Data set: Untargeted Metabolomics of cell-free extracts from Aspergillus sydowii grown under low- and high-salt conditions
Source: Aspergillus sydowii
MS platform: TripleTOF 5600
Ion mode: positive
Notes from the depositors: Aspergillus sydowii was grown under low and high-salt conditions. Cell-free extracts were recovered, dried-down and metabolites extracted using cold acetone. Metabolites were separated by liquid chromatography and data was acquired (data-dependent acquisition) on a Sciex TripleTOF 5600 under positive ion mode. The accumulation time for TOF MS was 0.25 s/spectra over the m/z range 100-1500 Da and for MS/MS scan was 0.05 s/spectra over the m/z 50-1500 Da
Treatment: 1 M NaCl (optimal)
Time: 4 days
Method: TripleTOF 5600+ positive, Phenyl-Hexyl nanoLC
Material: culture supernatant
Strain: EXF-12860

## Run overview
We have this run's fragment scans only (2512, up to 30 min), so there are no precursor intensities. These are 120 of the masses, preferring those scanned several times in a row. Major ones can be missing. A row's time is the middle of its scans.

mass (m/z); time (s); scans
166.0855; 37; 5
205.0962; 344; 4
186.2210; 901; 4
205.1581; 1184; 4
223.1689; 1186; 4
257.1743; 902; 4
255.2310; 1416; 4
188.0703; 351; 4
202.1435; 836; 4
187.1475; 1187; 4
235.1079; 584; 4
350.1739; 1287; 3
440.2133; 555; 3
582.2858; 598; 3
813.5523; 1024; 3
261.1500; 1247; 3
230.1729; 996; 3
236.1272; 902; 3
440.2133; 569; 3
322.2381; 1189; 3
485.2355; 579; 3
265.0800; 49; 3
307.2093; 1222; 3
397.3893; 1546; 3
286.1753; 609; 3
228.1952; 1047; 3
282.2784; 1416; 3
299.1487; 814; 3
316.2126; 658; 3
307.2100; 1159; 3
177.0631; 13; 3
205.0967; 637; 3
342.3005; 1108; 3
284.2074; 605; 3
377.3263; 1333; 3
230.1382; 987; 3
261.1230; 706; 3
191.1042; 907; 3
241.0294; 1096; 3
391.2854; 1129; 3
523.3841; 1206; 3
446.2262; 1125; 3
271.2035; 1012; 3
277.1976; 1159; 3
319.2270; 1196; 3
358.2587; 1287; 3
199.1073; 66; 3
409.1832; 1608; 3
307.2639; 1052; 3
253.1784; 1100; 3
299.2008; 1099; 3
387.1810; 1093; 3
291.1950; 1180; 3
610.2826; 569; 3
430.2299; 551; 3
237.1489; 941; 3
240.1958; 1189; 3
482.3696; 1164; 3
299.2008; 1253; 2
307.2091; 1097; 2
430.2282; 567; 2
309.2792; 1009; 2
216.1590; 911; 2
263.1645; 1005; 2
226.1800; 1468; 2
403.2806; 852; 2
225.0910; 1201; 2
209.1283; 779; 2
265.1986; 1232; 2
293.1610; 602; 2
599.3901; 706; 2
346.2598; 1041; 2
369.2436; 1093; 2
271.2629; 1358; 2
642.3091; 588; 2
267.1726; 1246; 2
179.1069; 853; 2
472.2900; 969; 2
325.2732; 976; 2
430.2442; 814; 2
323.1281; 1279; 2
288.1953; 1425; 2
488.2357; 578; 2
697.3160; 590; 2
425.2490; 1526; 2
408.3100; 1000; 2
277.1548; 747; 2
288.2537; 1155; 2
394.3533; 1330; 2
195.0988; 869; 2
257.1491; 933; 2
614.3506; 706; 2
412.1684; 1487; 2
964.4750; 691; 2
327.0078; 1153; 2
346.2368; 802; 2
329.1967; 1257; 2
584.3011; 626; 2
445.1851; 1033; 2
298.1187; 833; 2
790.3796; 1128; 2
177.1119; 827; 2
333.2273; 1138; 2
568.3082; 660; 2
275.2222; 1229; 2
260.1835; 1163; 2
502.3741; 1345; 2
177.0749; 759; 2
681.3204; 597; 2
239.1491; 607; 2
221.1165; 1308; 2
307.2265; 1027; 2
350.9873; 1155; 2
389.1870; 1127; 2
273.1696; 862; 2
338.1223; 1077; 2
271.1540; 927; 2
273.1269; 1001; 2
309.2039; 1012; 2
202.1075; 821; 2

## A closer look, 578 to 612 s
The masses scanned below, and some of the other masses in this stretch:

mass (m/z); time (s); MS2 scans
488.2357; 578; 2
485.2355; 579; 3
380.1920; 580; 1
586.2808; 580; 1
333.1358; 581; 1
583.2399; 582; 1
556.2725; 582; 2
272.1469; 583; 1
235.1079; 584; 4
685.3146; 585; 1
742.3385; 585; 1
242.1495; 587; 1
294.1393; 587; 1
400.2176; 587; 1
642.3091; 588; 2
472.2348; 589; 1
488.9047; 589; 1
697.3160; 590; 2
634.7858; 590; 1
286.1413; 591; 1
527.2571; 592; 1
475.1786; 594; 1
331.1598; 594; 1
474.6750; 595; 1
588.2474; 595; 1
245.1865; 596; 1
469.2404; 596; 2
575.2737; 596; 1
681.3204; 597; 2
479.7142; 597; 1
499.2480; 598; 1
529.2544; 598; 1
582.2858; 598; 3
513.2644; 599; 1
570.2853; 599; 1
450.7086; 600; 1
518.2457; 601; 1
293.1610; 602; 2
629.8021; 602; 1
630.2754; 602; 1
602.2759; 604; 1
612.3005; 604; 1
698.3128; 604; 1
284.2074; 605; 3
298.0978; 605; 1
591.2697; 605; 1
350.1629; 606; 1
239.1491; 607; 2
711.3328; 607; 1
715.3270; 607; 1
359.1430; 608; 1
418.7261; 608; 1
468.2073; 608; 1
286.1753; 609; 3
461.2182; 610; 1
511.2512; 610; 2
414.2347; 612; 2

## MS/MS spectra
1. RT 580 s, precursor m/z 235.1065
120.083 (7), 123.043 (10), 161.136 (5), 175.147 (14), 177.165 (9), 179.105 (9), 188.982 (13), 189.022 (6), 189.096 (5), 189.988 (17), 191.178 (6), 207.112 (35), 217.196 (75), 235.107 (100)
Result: Best ion formula, uncertain: C12H15N2O3+.

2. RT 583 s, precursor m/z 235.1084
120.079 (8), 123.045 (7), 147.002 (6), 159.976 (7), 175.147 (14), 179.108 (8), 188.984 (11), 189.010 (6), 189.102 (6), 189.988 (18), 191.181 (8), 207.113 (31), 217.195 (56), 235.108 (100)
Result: Best ion formula, uncertain: C12H15N2O3+.

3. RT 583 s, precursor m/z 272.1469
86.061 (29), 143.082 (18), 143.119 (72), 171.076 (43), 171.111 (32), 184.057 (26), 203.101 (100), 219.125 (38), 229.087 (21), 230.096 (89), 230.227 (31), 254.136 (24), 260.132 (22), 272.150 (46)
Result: Mass differences fit H2O to 254.136. Small ions: 143.119 C7H15N2O+, 86.061 C4H8NO+.

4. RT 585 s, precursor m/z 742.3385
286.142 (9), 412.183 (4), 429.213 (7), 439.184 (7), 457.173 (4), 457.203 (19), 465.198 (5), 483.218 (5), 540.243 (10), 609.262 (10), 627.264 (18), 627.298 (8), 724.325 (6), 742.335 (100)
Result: Mass differences fit H2O to 724.325. Tentative formulas, best first: C34H52N3O15+, score 0.22.

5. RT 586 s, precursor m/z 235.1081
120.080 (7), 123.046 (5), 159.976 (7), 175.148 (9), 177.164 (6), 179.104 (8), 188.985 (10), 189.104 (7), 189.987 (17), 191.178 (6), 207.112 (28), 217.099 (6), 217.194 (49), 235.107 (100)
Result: Best ion formula, uncertain: C12H15N2O3+.

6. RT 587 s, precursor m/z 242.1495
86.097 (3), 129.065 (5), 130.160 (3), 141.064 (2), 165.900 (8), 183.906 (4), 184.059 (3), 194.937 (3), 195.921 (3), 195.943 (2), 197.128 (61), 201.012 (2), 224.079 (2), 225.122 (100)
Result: [M+H]+ of C11H19N3O3; a weak lead is CC(C)CC1NC(=O)C(CCC(N)=O)NC1=O or something close to it. Confidence 0.70. Likely class: Carboxylic acids and derivatives.
Fragment ions:
  225.122 C11H17N2O3+ loss of NH3
  197.128 C10H17N2O2+ loss of CH3NO
  129.065 C5H9N2O2+ loss of C6H11NO

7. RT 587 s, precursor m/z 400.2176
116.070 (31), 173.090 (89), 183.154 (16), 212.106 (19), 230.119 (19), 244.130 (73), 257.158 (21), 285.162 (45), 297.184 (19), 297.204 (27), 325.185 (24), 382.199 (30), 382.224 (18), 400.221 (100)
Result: Mass differences fit C2H5NO2 to 325.185. Small ions: 116.070 C5H10NO2+.

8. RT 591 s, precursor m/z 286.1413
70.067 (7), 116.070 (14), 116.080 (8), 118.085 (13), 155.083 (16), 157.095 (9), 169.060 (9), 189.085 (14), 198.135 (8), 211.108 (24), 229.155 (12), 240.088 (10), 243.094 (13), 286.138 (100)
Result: Mass differences fit C2H5NO2 to 211.108. Small ions: 118.085 C5H12NO2+, 116.070 C5H10NO2+.

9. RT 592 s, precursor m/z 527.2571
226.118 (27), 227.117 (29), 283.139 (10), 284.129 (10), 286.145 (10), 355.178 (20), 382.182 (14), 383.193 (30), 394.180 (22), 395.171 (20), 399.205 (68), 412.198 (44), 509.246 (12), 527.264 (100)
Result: Mass differences fit H2O to 509.246. Tentative formulas, best first: C20H39N4O12+, score 0.36; C25H39N2O10+, score 0.20.

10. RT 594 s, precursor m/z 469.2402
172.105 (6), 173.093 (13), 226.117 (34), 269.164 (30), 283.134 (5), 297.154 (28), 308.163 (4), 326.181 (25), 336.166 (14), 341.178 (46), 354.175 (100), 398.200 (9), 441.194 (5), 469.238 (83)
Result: Ion C20H33N6O7+, likely [M+H]+ of C20H32N6O7; structure open. Confidence 0.89. Likely class: Polypeptides. A better scan would help confirm this.
Fragment ions:
  469.238 precursor
  398.200 C17H28N5O6+ loss of C3H5NO
  354.175 C15H24N5O5+ loss of C5H9NO2
  341.178 C10H25N6O7+ loss of C10H8
  336.166 C15H22N5O4+ loss of C5H11NO3
  326.181 C14H24N5O4+ loss of C6H9NO3
  173.093 C7H13N2O3+
Chance of each structure for C20H32N6O7 [M+H]+:
  CC(N)C(=O)NCC(=O)N1CCCC1C(=O)NC(C)C(=O)NCC(=O)N1CCCC1C(=O)O (in silico): 0.17
  something else: 0.83

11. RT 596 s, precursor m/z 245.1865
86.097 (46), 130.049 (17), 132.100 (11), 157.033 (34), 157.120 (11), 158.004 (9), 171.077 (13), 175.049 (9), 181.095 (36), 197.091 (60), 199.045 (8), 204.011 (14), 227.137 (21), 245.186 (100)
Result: Ion formula C12H25N2O3+; adduct and structure open. A better scan would help confirm this.

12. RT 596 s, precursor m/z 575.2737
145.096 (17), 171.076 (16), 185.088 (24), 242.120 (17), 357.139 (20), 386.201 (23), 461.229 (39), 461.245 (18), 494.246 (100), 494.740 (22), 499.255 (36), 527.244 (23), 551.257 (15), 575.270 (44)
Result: Small ions: 145.096 C6H13N2O2+.

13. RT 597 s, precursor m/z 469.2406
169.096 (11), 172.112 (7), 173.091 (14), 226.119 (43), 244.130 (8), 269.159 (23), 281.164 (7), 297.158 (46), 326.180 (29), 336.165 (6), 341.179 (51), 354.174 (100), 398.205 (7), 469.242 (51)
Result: Ion C20H33N6O7+, likely [M+H]+ of C20H32N6O7; structure open. Confidence 0.92. Likely class: Polypeptides. A better scan would help confirm this.
Fragment ions:
  469.242 precursor
  398.205 C17H28N5O6+ loss of C3H5NO
  354.174 C15H24N5O5+ loss of C5H9NO2
  336.165 C15H22N5O4+ loss of C5H11NO3
  244.130 C10H18N3O4+
  226.119 C10H16N3O3+
  172.112 C12H14N+
Chance of each structure for C20H32N6O7 [M+H]+:
  CC(N)C(=O)NCC(=O)N1CCCC1C(=O)NC(C)C(=O)NCC(=O)N1CCCC1C(=O)O (in silico): 0.19
  something else: 0.81

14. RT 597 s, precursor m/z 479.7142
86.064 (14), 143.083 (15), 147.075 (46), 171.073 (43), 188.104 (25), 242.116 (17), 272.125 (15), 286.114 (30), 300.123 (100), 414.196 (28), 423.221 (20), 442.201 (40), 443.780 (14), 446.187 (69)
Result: Small ions: 147.075 C5H11N2O3+.

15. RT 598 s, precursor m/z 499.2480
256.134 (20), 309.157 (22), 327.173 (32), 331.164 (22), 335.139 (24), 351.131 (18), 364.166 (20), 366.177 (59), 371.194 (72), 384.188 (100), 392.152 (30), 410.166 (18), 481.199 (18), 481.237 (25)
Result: Mass differences fit H2O to 481.237.

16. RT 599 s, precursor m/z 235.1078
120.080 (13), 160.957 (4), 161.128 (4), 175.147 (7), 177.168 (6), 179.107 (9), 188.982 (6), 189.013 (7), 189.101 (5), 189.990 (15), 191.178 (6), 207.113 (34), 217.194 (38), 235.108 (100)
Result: Best ion formula, uncertain: C12H15N2O3+.

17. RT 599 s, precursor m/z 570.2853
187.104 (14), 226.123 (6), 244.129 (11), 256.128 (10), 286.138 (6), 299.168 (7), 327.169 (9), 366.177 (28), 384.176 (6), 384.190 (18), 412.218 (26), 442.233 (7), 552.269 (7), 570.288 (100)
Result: Ion C24H40N7O9+, likely [M+H]+ of C24H39N7O9; structure open. A better scan would help confirm this. Confidence 0.84.
Fragment ions:
  570.288 precursor
  442.233 C19H32N5O7+ loss of C5H8N2O2
  226.123 C15H16NO+

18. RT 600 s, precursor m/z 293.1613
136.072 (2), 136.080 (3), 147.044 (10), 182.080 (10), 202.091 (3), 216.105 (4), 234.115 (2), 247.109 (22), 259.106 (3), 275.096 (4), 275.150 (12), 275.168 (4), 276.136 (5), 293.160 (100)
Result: Mass differences fit NH3 to 276.136, H2O to 275.150. Tentative formulas, best first: C14H21N4O3+, score 0.85. If right, neutral C14H20N4O3, [M+H]+. If C14H21N4O3+: assigned ions: 276.136 C14H18N3O3+, 275.150 C14H19N4O2+, 247.109 C13H15N2O3+, 147.044 C9H7O2+, 136.072 C3H10N3O3+.

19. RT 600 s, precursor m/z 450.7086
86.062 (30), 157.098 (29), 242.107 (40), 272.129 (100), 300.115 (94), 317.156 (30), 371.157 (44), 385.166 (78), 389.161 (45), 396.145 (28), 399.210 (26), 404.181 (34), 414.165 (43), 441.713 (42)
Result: Small ions: 86.062 C4H8NO+.

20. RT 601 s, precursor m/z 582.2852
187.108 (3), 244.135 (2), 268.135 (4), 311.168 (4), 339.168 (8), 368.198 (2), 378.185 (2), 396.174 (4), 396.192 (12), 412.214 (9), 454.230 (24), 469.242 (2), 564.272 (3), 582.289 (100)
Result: Mass differences fit H2O to 564.272. Tentative formulas, best first: C28H44N3O8S+, score 0.10.

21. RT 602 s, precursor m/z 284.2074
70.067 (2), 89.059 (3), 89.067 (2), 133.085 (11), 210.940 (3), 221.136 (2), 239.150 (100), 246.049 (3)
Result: Ion C12H30NO6+, likely [M+NH4]+ of C12H26O6; structure open. Confidence 0.83. Likely class: Organooxygen compounds.
Fragment ions:
  239.150 C10H23O6+ loss of C2H7N
  133.085 C6H13O3+
Chance of each structure for C12H26O6 [M+NH4]+:
  3,6,9,12,15-Pentaoxaheptadecan-1-ol, CCOCCOCCOCCOCCOCCO: 0.29
  something else: 0.71

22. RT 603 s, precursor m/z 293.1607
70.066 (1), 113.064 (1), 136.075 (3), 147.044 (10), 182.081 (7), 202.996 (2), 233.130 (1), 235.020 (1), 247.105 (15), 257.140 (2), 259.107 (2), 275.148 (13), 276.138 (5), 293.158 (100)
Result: Mass differences fit 2 H2O to 257.140. Small ions: 70.066 C4H8N+. Tentative formulas, best first: C12H22N4NaO3+, score 0.09.

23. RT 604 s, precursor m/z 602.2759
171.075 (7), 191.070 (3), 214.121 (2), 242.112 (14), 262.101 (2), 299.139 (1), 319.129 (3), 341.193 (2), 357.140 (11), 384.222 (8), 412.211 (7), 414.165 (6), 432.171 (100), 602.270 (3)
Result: Ion C24H40N7O11+, likely [M+H]+ of C24H39N7O11; structure open. Confidence 0.94.

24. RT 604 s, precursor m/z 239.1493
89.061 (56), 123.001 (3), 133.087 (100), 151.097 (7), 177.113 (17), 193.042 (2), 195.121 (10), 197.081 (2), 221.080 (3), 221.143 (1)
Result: Tentative formulas, best first: C10H23O6+, score 0.61. If right, neutral C10H22O6, [M+H]+. If C10H23O6+: assigned ions: 177.113 C8H17O4+, 151.097 C6H15O4+, 133.087 C6H13O3+, 89.061 C4H9O2+.

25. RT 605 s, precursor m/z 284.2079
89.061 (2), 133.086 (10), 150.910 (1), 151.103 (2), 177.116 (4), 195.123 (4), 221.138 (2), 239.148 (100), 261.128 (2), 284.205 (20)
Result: Ion C12H30NO6+, likely [M+NH4]+ of C12H26O6; structure open. A better scan would help confirm this. Confidence 0.81.
Fragment ions:
  284.205 precursor
  239.148 C10H23O6+ loss of C2H7N
  133.086 C6H13O3+
Chance of each structure for C12H26O6 [M+NH4]+:
  3,6,9,12,15-Pentaoxaheptadecan-1-ol, CCOCCOCCOCCOCCOCCO: 0.44
  something else: 0.56

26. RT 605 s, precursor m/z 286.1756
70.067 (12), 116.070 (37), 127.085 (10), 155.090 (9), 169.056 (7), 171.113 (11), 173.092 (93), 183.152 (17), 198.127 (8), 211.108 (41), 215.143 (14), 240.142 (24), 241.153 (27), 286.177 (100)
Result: Ion C13H24N3O4+, likely [M+H]+ of C13H23N3O4; structure open. Confidence 0.87.
Fragment ions:
  286.177 precursor
  241.153 C12H21N2O3+ loss of CH3NO
  211.108 C10H15N2O3+ loss of C3H9NO
  173.092 C7H13N2O3+ loss of C6H11NO
  171.113 C8H15N2O2+ loss of C5H9NO2
  127.085 C6H11N2O+ loss of C7H13NO3
  116.070 C5H10NO2+ loss of C8H14N2O2
  70.067 C4H8N+
Chance of each structure for C13H23N3O4 [M+H]+:
  Ile-Gly-Pro, CCC(C)C(N)C(=O)NCC(=O)N1CCCC1C(=O)O: 0.21
  CC(C)CC(N)C(=O)NCC(=O)N1CCCC1C(=O)O: 0.21
  Ile-Pro-Gly, CCC(C)C(N)C(=O)N1CCCC1C(=O)NCC(=O)O: 0.08
  Leu-Pro-Gly, CC(C)CC(N)C(=O)N1CCCC1C(=O)NCC(=O)O: 0.07
  something else: 0.43

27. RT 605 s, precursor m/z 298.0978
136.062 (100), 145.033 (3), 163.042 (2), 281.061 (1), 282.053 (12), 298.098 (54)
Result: [M+H]+ of C11H15N5O3S; a weak lead is 5'-methylthioadenosine, CSCC1OC(n2cnc3c(N)ncnc32)C(O)C1O or something close to it. Confidence 0.55.
Fragment ions:
  298.098 precursor
  136.062 C5H6N5+ loss of C6H10O3S

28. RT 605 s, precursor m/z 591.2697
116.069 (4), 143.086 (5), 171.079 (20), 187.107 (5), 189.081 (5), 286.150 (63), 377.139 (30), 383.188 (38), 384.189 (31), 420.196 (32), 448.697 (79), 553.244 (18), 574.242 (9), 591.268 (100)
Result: Mass differences fit NH3 to 574.242. Small ions: 116.069 C5H10NO2+.

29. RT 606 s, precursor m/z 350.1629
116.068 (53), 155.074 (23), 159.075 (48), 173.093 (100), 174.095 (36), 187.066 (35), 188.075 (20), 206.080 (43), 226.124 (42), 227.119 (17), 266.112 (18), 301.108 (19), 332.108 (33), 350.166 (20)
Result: No confident match or formula.

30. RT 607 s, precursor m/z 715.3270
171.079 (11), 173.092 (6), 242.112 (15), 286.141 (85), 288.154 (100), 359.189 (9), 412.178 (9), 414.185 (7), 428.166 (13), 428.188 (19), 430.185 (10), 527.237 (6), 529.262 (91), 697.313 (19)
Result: Mass differences fit H2O to 697.313. Tentative formulas, best first: C33H51N2O15+, score 0.11.

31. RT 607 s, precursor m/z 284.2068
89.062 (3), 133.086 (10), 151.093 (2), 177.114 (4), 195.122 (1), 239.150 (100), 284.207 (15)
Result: [M+NH4]+ of C12H26O6; best candidate, uncertain: 3,6,9,12,15-Pentaoxaheptadecan-1-ol, CCOCCOCCOCCOCCOCCO. Confidence 0.51.
Fragment ions:
  284.207 precursor
  239.150 C10H23O6+ loss of C2H7N
  133.086 C6H13O3+
Chance of each structure for C12H26O6 [M+NH4]+:
  3,6,9,12,15-Pentaoxaheptadecan-1-ol, CCOCCOCCOCCOCCOCCO: 0.51
  something else: 0.49

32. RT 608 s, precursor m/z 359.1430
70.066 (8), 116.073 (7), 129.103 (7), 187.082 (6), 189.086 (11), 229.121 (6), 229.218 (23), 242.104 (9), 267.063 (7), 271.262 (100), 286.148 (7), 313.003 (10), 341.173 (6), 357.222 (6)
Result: Small ions: 70.066 C4H8N+.

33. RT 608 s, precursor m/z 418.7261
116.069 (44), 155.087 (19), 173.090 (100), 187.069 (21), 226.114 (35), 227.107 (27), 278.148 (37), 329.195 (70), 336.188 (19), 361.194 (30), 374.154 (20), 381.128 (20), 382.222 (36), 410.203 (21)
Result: Small ions: 116.069 C5H10NO2+.

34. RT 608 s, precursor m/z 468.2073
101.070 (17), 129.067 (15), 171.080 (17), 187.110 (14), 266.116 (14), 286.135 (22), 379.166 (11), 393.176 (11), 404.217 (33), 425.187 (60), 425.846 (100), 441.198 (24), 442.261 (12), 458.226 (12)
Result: Mass differences fit HCN to 441.198, C2H5NO2 to 393.176. Small ions: 101.070 C4H9N2O+.

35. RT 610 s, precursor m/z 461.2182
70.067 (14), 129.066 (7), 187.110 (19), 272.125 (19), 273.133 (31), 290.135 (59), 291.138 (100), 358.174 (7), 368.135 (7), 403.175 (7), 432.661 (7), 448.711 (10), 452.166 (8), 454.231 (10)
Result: Small ions: 70.067 C4H8N+. Tentative formulas, best first: C26H29N4O4+, score 0.12.

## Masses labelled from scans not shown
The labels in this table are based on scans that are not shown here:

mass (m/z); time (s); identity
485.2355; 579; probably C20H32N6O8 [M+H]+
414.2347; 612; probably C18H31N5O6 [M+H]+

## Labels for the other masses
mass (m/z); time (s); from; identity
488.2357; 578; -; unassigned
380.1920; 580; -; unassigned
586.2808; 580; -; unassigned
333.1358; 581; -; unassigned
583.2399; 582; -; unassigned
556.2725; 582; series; probably a PEG-type polymer or detergent, one of a series with steps of C2H4O
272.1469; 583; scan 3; unassigned
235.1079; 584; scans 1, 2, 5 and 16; tentatively C12H15N2O3+
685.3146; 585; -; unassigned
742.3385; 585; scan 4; unassigned
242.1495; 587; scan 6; tentatively CC(C)CC1NC(=O)C(CCC(N)=O)NC1=O or an isomer, C11H19N3O3 [M+H]+
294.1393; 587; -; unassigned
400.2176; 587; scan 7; unassigned
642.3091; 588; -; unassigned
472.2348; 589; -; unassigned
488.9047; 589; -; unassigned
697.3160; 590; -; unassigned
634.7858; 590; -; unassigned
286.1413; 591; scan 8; unassigned
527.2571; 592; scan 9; unassigned
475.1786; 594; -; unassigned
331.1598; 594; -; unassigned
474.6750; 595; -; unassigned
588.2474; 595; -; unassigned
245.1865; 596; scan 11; probably C12H25N2O3+
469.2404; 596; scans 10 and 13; probably C20H32N6O7 [M+H]+
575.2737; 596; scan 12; unassigned
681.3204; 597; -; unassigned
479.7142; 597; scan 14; unassigned
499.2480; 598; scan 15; unassigned
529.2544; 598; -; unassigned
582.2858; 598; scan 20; unassigned
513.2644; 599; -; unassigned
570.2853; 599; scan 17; probably C24H39N7O9 [M+H]+
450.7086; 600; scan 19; unassigned
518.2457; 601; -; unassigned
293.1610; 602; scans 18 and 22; unassigned
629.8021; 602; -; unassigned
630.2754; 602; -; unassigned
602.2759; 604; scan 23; probably C24H39N7O11 [M+H]+
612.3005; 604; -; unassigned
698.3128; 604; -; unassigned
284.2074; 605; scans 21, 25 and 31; tentatively 3,6,9,12,15-Pentaoxaheptadecan-1-ol, C12H26O6 [M+NH4]+, usually a lab contaminant
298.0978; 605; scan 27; tentatively 5'-methylthioadenosine or an isomer, C11H15N5O3S [M+H]+
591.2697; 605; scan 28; unassigned
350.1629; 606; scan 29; unassigned
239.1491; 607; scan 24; unassigned
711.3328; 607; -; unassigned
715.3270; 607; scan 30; unassigned
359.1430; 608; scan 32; unassigned
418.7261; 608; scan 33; unassigned
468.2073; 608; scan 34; unassigned
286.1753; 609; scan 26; probably C13H23N3O4 [M+H]+
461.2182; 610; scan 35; unassigned
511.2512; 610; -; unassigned